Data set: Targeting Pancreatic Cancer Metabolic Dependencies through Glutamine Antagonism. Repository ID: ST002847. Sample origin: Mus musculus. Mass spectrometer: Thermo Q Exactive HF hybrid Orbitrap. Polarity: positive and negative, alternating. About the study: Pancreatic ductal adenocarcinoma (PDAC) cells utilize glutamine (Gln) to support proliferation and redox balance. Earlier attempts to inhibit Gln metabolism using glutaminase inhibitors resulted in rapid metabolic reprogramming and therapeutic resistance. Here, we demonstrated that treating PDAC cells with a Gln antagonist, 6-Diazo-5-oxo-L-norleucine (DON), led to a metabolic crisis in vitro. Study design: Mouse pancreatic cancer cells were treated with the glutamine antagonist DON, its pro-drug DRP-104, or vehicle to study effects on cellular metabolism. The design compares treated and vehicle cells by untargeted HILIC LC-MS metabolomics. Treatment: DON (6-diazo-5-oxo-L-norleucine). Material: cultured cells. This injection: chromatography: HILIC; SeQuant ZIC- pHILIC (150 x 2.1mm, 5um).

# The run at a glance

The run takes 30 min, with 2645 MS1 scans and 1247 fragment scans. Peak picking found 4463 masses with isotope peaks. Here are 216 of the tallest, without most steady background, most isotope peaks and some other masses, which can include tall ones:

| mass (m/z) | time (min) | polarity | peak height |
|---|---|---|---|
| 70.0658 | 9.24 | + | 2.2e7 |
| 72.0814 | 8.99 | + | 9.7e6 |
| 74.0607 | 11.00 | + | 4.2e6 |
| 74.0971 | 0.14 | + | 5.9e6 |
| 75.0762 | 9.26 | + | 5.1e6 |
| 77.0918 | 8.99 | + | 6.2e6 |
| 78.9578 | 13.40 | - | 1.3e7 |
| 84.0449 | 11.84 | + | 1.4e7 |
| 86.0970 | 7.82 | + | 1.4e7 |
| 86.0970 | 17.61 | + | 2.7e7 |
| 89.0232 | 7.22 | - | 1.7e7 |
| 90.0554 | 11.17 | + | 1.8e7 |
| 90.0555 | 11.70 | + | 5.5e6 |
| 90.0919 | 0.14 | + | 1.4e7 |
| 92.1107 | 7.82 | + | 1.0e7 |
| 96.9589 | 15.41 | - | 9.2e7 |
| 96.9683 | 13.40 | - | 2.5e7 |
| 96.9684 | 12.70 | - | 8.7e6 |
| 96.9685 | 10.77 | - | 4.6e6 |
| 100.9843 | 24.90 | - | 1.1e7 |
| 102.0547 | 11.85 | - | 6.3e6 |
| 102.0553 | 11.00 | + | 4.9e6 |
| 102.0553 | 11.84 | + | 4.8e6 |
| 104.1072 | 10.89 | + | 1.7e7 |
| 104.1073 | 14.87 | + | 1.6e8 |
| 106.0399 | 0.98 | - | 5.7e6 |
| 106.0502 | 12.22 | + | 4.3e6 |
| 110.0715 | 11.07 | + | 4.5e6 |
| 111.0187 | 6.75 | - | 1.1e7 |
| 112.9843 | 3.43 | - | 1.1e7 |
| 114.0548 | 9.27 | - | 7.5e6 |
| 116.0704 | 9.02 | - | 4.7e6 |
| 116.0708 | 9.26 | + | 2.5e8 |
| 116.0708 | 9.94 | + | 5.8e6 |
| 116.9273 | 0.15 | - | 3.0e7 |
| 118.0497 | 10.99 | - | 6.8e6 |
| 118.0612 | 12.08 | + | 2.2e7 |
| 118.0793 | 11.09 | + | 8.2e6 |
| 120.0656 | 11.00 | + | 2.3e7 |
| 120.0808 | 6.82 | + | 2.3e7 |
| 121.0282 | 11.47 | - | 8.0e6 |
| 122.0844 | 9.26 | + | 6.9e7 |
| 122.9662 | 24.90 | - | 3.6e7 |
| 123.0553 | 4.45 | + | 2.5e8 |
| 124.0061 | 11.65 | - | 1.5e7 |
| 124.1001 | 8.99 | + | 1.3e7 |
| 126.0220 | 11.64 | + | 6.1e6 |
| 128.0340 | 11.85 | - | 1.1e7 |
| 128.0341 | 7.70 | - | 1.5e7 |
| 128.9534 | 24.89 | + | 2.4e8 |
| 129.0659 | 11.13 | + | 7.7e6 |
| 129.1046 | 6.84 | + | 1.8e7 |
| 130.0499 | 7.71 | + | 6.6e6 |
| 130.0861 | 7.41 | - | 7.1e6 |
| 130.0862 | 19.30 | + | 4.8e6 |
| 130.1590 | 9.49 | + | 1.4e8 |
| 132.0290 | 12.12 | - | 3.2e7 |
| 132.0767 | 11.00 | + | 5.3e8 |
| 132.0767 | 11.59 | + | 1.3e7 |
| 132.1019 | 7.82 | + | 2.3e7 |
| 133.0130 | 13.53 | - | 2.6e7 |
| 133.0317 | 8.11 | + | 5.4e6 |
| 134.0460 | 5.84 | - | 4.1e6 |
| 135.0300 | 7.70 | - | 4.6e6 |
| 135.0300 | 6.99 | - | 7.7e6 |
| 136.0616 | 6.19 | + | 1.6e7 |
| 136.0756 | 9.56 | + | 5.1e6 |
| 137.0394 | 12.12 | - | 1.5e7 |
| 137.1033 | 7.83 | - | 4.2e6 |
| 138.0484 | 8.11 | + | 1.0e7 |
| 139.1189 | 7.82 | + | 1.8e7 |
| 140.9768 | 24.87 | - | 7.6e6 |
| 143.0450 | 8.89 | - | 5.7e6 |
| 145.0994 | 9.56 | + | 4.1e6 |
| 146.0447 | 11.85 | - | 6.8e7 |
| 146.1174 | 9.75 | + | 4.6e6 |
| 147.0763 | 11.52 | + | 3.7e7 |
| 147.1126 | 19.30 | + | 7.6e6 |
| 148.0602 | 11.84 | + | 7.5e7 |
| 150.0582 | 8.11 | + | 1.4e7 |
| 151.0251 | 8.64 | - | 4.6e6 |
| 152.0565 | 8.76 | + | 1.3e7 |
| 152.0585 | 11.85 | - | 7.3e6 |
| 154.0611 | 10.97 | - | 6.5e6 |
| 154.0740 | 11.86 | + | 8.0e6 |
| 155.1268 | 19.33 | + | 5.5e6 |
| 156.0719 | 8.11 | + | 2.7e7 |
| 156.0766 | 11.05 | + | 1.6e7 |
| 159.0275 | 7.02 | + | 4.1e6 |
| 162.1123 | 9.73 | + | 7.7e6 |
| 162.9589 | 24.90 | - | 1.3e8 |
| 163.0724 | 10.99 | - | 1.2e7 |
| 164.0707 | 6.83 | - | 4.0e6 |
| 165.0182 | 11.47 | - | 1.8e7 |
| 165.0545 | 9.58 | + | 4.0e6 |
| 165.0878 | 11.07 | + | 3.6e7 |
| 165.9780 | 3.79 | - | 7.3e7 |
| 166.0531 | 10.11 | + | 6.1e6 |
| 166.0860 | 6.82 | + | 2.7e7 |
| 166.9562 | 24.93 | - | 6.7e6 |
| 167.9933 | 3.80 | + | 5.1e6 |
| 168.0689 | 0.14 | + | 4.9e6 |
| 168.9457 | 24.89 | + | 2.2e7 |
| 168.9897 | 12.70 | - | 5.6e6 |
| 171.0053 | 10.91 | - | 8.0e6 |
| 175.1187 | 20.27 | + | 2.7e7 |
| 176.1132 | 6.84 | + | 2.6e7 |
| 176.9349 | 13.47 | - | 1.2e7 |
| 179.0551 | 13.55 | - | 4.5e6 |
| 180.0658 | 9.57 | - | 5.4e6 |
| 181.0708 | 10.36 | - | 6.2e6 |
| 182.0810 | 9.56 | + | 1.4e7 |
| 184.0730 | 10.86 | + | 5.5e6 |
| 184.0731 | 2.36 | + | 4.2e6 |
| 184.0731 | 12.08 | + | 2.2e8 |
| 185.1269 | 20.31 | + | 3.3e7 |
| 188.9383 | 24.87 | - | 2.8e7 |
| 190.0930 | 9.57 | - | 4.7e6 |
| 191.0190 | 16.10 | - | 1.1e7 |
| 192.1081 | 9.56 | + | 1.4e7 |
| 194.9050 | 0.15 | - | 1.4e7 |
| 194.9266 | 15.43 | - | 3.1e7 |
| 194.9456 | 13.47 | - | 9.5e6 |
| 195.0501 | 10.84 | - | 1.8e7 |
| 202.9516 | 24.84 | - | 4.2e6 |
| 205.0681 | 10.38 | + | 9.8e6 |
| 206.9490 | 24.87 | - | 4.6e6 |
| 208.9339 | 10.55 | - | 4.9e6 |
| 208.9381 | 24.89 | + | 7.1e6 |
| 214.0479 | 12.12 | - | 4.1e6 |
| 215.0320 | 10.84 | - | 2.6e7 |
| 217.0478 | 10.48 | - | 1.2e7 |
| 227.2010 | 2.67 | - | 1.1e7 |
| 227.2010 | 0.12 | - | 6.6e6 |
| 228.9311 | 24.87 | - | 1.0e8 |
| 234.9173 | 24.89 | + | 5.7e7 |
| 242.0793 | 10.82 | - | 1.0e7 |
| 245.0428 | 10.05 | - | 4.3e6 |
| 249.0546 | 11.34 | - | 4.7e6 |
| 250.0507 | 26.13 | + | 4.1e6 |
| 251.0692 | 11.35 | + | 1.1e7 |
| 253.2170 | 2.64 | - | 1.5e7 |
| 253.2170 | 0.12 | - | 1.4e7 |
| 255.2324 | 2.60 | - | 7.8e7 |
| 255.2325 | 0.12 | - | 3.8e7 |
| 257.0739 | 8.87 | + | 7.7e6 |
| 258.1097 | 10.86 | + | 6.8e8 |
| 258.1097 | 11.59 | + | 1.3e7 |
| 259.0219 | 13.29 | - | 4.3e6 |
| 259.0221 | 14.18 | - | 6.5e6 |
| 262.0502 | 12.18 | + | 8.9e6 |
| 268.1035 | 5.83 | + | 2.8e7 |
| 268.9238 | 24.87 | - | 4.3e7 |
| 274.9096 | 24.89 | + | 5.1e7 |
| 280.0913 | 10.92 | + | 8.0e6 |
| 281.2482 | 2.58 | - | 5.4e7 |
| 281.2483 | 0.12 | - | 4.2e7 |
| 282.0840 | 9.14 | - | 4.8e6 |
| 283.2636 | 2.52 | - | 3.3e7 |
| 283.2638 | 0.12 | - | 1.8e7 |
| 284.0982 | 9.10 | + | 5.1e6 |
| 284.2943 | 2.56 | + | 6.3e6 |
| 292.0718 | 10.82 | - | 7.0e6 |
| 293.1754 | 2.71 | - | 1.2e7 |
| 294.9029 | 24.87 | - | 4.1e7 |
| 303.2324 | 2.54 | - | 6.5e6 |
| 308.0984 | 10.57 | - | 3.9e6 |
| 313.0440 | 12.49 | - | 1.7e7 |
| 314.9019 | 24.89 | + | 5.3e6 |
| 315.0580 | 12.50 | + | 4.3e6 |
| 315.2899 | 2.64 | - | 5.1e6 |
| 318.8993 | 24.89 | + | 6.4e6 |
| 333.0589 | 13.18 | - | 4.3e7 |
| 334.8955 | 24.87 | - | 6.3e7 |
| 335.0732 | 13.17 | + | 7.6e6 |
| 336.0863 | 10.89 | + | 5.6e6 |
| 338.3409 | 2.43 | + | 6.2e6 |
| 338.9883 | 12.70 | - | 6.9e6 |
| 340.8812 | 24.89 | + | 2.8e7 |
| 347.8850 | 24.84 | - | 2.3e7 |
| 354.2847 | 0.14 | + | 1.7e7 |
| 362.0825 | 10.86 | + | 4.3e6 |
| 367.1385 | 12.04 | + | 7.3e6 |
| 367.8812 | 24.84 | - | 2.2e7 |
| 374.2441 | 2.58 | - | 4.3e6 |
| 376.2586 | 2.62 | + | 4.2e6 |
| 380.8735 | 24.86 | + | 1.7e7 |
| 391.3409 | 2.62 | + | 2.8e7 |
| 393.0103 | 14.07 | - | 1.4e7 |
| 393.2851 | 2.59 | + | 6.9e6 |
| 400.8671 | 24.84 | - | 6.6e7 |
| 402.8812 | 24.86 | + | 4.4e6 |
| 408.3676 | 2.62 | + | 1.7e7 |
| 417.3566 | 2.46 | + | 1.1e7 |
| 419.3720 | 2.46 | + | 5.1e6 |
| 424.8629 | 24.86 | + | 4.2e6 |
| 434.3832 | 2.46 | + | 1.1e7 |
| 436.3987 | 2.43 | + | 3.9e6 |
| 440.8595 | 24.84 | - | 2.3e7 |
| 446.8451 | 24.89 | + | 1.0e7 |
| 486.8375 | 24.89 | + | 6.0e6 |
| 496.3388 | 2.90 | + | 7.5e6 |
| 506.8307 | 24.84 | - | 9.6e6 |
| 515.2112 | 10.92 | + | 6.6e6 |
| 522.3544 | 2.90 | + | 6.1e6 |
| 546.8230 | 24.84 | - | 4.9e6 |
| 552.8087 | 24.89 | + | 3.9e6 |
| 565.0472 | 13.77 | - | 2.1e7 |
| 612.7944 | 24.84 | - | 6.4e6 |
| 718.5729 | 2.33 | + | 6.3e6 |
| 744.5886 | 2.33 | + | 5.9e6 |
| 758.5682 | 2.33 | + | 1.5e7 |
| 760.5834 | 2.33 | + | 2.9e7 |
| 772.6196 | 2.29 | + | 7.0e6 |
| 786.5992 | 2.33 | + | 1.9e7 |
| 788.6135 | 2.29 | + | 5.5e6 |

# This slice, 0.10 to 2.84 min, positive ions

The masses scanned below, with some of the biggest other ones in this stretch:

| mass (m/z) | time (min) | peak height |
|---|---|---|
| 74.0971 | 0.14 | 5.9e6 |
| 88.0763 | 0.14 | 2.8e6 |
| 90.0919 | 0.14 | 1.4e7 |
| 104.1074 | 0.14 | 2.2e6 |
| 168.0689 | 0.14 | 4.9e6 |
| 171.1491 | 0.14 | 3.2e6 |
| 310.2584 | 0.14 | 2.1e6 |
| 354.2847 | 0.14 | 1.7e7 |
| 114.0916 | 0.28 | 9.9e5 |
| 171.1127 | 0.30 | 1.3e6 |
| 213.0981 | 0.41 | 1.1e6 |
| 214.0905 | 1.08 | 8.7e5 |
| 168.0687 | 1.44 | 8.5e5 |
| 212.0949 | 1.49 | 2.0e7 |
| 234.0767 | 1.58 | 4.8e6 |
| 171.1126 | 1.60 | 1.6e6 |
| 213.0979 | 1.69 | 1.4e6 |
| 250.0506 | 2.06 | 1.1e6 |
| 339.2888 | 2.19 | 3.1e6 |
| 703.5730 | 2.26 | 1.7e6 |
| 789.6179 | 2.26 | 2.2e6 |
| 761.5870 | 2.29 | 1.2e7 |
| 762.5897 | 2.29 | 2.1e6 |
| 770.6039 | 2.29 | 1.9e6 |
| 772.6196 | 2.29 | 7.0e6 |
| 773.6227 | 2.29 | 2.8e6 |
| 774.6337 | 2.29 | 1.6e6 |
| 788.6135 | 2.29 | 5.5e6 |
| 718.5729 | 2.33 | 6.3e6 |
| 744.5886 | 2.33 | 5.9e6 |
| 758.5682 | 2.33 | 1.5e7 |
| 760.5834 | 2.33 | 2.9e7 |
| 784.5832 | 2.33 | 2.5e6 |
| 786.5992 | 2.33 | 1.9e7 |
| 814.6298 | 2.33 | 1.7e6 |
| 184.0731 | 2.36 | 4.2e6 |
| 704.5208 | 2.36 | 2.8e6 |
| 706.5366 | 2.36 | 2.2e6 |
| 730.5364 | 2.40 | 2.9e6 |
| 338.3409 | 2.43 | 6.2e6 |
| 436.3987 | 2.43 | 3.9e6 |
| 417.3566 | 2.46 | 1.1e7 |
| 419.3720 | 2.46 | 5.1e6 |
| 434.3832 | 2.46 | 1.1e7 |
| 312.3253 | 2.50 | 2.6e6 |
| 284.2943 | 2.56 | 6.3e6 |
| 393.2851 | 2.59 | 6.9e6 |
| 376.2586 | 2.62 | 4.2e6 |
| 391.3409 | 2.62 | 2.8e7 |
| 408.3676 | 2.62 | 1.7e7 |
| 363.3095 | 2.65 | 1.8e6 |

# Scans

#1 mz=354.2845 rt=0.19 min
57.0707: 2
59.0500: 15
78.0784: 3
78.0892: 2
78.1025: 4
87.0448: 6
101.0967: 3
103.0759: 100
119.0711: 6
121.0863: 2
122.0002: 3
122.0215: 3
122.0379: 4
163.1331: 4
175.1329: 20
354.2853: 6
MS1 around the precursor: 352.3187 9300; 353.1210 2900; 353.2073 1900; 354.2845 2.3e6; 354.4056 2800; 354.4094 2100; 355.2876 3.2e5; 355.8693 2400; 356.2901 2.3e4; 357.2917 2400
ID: Likely formula C17H36O6 ([M+NH4]+, ion C17H40NO6+). Estimated probability 0.92. Likely class: Organooxygen compounds.
Peak formulas, by exact mass: 59.0500 = C3H7O+; 87.0448 = C4H7O2+; 103.0759 = C5H11O2+; 119.0711 = C5H11O3+; 175.1329 = C9H19O3+; 354.2853 = C17H40NO6+ (precursor)
Candidates for C17H36O6 [M+NH4]+, with the chance of each: CCCCOCCOCCOCOCCOCCOCCCC: 0.42; other: 0.58

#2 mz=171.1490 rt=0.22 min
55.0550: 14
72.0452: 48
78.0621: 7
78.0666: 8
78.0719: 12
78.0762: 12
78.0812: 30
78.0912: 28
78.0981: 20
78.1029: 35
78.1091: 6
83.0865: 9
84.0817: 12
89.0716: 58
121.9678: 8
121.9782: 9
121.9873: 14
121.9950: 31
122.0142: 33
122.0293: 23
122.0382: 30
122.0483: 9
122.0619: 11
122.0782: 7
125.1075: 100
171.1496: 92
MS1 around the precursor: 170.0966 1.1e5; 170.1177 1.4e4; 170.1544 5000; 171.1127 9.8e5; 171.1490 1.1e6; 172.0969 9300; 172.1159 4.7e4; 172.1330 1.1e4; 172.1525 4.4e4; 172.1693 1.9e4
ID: Tentative composition C9H19N2O+.

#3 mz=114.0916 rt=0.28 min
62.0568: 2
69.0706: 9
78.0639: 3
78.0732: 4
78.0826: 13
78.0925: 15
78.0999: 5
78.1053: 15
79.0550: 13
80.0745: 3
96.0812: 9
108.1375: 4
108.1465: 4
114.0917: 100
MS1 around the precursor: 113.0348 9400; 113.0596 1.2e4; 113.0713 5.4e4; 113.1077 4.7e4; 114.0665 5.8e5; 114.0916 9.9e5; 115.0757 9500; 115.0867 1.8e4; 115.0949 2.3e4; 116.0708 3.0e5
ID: Tentative composition C6H12NO+. The call may need more than this one scan.

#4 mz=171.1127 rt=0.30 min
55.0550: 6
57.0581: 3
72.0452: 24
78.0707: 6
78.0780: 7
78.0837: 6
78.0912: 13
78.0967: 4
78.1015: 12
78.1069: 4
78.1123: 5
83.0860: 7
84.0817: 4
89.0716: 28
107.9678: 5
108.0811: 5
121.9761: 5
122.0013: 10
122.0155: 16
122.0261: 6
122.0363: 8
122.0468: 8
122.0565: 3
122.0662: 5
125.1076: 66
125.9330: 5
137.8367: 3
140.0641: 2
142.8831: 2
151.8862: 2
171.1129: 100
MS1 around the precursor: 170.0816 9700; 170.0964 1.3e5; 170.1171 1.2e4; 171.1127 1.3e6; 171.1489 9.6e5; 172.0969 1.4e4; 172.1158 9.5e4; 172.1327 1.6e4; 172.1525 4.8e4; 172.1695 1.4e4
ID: Tentative composition C8H15N2O2+. Estimated probability 0.84. Likely class: Carboxylic acids and derivatives.
Peak formulas, by exact mass: 55.0550 = C4H7+; 72.0452 = C3H6NO+ (loss of C5H9NO); 83.0860 = C6H11+ (loss of C2H4N2O2); 84.0817 = C5H10N+ (loss of C3H5NO2); 89.0716 = C3H9N2O+ (loss of C5H6O); 108.0811 = C7H10N+ (loss of CH5NO2); 125.1076 = C7H13N2+ (loss of CH2O2); 171.1129 = C8H15N2O2+ (precursor)
Candidates for C8H14N2O2 [M+H]+, with the chance of each: 2-methyl-5-propan-2-yl-2,5-dihydropyrazine-3,6-diol, CC1N=C(O)C(C(C)C)N=C1O: 0.34; other: 0.66

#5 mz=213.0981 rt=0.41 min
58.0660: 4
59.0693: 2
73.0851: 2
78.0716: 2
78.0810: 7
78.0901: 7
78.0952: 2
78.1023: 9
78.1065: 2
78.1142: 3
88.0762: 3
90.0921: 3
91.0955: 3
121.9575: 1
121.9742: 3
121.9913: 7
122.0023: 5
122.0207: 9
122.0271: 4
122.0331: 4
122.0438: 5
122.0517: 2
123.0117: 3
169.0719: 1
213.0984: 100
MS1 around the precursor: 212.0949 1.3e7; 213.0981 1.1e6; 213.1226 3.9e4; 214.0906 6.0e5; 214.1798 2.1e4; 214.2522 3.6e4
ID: Ion formula C7H18NO4S+; adduct and structure open. What was isolated is the M+1 isotope of that ion.

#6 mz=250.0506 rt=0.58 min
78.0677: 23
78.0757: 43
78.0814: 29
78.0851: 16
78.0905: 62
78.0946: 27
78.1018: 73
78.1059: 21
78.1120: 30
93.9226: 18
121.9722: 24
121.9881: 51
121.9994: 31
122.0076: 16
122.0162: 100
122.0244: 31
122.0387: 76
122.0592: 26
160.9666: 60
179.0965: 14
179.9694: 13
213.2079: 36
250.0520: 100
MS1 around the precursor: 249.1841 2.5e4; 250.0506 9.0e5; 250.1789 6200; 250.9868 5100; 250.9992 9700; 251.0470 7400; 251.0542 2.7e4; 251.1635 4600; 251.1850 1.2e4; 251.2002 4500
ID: Reads as inorganic or metal-containing ion. This scan alone may not settle the call. Estimated probability 0.78.

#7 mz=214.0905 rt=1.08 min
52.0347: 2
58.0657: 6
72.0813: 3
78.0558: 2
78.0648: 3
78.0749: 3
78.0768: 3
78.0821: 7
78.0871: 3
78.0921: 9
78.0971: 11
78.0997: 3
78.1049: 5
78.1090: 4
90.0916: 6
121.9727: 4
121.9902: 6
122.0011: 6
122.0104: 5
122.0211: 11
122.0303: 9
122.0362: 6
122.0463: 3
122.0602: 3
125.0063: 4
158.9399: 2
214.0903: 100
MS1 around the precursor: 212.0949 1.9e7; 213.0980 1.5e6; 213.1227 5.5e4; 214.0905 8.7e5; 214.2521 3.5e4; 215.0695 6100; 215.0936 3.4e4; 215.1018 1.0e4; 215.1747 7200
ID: Small ions: 90.0916 C4H12NO+, 78.0558 C2H8NO2+, 72.0813 C4H10N+, 58.0657 C3H8N+. No confident formula. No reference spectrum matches.

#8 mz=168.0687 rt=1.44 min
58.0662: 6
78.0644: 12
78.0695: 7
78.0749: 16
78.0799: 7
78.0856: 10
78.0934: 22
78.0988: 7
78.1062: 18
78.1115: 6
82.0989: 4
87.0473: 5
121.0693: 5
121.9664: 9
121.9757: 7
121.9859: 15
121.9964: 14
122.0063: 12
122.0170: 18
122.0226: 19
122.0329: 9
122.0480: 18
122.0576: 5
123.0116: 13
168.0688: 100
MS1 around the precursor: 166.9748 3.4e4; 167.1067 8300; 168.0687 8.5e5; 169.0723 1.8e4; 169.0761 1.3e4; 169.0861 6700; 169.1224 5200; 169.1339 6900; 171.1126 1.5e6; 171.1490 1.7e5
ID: Tentative composition C5H14NO3S+. Possibly formed in the source. Much of the strong signal is not assigned to this ion.

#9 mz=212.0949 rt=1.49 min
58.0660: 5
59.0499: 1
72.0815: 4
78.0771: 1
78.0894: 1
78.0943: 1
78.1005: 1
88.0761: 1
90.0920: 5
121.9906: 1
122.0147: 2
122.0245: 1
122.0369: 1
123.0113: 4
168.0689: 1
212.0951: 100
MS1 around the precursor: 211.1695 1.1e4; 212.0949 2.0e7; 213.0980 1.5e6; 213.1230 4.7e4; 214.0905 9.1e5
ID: Ion formula C7H18NO4S+; adduct and structure open. Estimated probability 1.00.
Peak formulas, by exact mass: 58.0660 = C3H8N+; 59.0499 = C3H7O+; 72.0815 = C4H10N+; 88.0761 = C4H10NO+; 90.0920 = C4H12NO+; 123.0113 = C3H7O3S+ (loss of C4H11NO); 168.0689 = C5H14NO3S+ (loss of C2H4O); 212.0951 = C7H18NO4S+ (precursor)

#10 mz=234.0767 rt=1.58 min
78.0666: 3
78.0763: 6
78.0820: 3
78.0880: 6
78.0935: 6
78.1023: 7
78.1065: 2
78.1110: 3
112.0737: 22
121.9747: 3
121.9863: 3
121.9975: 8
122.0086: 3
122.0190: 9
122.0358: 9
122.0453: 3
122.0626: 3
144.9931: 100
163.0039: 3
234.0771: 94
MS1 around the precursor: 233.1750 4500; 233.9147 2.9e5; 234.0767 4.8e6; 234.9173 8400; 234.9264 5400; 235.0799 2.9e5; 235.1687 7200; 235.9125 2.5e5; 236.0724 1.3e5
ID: Ion formula C7H17NNaO4S+; adduct and structure open. Another ion of the same compound would help confirm this. Estimated probability 0.98.
Peak formulas, by exact mass: 112.0737 = C4H11NNaO+; 144.9931 = C3H6NaO3S+ (loss of C4H11NO); 234.0771 = C7H17NNaO4S+ (precursor)

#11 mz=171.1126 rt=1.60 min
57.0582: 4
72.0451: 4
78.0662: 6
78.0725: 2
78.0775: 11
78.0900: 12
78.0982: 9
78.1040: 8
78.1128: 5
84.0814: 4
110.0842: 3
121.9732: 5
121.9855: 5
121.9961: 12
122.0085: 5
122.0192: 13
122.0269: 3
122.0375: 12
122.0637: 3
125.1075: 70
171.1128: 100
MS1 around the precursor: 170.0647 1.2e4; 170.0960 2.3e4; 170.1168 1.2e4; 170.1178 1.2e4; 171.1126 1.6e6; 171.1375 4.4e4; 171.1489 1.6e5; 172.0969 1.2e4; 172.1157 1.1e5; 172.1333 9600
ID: Likely formula C8H14N2O2 ([M+H]+, ion C8H15N2O2+).

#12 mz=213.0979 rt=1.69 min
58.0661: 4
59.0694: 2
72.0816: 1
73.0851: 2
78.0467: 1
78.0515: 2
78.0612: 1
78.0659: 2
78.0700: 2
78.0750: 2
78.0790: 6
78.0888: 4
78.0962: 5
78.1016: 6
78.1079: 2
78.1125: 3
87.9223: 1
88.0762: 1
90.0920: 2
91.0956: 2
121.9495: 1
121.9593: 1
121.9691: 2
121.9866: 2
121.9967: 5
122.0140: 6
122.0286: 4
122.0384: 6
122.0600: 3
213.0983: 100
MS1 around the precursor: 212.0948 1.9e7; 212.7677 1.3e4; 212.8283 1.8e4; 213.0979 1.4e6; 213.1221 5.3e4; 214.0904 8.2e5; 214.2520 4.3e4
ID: Ion formula C7H18NO4S+; adduct and structure open. What was isolated is the M+1 isotope of that ion.

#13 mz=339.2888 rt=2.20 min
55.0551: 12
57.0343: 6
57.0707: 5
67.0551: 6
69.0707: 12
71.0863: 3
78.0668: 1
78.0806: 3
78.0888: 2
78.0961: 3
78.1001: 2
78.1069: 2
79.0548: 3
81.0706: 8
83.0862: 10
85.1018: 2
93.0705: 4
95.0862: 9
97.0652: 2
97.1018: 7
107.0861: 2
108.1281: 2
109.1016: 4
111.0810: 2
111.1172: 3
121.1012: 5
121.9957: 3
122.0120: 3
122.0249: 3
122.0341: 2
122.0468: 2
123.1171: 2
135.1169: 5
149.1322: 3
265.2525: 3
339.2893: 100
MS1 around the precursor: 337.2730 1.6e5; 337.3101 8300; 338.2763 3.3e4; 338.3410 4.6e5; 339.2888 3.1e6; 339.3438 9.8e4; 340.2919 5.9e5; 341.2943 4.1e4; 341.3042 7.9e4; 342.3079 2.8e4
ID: Likely formula C21H40O4 ([M+H-H2O]+, ion C21H39O3+). Estimated probability 0.93. Likely class: Glycerolipids.
Peak formulas, by exact mass: 55.0551 = C4H7+; 57.0343 = C3H5O+; 57.0707 = C4H9+; 67.0551 = C5H7+; 69.0707 = C5H9+; 71.0863 = C5H11+; 79.0548 = C6H7+; 81.0706 = C6H9+; 83.0862 = C6H11+; 85.1018 = C6H13+; 93.0705 = C7H9+; 95.0862 = C7H11+; 97.0652 = C6H9O+; 97.1018 = C7H13+; 107.0861 = C8H11+; 109.1016 = C8H13+; 111.0810 = C7H11O+; 111.1172 = C8H15+; 121.1012 = C9H13+; 123.1171 = C9H15+; 135.1169 = C10H15+; 149.1322 = C11H17+; 339.2893 = C21H39O3+ (precursor)

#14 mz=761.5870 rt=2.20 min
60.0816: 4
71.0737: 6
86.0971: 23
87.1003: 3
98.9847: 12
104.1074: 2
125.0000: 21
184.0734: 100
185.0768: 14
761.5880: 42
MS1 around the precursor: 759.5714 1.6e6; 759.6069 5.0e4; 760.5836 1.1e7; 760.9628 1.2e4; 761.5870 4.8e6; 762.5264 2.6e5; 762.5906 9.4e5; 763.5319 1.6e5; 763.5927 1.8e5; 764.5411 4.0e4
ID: Ion formula C42H83NO8P+; adduct and structure open. Estimated probability 0.97. Likely class: Glycerophospholipids. What was isolated is the M+1 isotope of that ion.

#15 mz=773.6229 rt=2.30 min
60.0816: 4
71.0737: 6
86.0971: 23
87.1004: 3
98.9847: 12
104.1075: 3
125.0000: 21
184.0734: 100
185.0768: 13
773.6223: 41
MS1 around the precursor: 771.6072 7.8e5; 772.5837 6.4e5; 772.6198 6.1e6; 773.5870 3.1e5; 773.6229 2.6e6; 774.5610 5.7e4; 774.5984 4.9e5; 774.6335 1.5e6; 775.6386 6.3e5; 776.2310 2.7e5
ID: Likely the lipid PC O-36:2 (C44H86NO7P, [M+H]+). What was isolated is the M+1 isotope of that ion. Estimated probability 0.88.

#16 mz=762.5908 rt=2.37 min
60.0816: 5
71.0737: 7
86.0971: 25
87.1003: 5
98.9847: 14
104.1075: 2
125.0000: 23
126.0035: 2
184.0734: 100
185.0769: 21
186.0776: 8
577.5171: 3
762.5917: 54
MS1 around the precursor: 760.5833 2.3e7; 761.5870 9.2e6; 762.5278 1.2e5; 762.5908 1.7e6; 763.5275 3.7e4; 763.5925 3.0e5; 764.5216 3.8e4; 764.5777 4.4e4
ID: Tentative composition C42H83NO8P+. What was isolated is the M+2 isotope of that ion. Estimated probability 0.61.

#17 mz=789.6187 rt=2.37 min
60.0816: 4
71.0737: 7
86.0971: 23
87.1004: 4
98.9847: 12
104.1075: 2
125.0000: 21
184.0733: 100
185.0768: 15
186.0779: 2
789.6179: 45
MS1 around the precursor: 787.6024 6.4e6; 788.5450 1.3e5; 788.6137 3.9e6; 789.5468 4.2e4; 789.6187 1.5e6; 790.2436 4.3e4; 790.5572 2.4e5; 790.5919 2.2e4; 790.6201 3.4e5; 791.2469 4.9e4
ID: Lipid PC 36:1 (C44H86NO8P, [M+H]+); chains and positions are not fixed. What was isolated is the M+1 isotope of that ion. Estimated probability 0.90.

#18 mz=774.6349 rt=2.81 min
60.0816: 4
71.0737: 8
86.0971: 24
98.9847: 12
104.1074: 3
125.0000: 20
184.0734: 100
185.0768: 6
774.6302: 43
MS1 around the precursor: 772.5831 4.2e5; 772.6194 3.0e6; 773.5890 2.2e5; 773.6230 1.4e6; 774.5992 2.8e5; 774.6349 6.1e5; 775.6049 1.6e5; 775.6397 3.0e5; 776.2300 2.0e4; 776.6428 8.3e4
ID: Lipid: PC O-36:1 (C44H88NO7P, [M+H]+).
Peak formulas, by exact mass: 60.0816 = C3H10N+; 86.0971 = C5H12N+; 98.9847 = H4O4P+; 125.0000 = C2H6O4P+; 184.0734 = C5H15NO4P+

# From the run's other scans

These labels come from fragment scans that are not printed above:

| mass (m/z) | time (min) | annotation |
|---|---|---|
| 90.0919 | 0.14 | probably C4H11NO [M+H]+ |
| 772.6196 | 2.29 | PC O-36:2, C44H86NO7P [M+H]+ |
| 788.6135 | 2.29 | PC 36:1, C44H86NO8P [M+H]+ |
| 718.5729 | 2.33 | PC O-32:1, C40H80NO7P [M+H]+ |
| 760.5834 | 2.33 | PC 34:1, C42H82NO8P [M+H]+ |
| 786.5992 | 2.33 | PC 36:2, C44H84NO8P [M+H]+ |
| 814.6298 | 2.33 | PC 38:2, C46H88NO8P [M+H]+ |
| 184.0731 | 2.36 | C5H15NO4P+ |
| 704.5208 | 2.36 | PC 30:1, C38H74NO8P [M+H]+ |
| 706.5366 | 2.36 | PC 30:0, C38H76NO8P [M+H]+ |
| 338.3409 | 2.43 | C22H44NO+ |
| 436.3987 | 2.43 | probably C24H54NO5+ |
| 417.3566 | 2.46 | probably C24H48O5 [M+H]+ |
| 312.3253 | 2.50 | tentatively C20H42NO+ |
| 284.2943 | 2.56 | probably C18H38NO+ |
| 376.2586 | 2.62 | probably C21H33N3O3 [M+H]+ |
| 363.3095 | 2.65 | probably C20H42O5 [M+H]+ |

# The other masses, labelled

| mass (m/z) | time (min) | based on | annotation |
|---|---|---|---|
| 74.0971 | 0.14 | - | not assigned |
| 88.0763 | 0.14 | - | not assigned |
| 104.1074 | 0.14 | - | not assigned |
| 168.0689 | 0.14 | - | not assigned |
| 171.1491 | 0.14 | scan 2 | tentatively C9H19N2O+ |
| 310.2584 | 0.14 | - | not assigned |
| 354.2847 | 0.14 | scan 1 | probably C17H36O6 [M+NH4]+ |
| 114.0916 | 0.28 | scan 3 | tentatively C6H12NO+ |
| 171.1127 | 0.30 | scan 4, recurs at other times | tentatively C8H15N2O2+ (perhaps background, or a peak's tail) |
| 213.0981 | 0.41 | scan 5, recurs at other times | perhaps an isotope peak of C7H18NO4S+ (perhaps background, or a peak's tail) |
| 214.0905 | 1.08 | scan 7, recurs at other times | not assigned (perhaps background, or a peak's tail) |
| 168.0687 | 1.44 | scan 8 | tentatively C5H14NO3S+ (the spectrum may be mixed) |
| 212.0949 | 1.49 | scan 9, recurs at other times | C7H18NO4S+ (perhaps background, or a peak's tail) |
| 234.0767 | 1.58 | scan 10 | probably C7H17NNaO4S+ |
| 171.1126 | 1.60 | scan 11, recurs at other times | probably C8H14N2O2 [M+H]+ (perhaps background, or a peak's tail) |
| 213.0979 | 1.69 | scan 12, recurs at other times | perhaps an isotope peak of C7H18NO4S+ (perhaps background, or a peak's tail) |
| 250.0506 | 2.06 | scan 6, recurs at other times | probably an inorganic or metal-containing ion (perhaps background, or a peak's tail) |
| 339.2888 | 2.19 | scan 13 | probably C21H40O4 [M+H-H2O]+ |
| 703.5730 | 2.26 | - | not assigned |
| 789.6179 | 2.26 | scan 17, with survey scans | probably an isotope peak of 788.6135 |
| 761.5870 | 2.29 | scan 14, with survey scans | probably an isotope peak of 760.5834 |
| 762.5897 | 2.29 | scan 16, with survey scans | probably an isotope peak of 760.5834 |
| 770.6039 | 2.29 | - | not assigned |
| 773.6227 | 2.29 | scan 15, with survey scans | probably an isotope peak of 772.6196 |
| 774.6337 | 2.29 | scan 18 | PC O-36:1, C44H88NO7P [M+H]+ |
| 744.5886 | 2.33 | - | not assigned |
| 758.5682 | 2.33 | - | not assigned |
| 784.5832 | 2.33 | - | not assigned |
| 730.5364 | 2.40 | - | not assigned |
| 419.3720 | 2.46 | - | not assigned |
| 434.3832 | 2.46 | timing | probably [M+NH4]+ of the molecule that gives 417.3566 (C24H48O5) |
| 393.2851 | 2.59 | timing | probably [M+NH4]+ of the molecule that gives 376.2586 (C21H33N3O3) |
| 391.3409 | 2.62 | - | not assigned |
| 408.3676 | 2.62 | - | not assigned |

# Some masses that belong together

- At 2.46 min, 2 masses probably come from one molecule, C24H48O5: 417.3566 [M+H]+ and 434.3832 [M+NH4]+.
- At 2.62 min, 2 masses probably come from one molecule, C21H33N3O3: 376.2586 [M+H]+ and 393.2851 [M+NH4]+.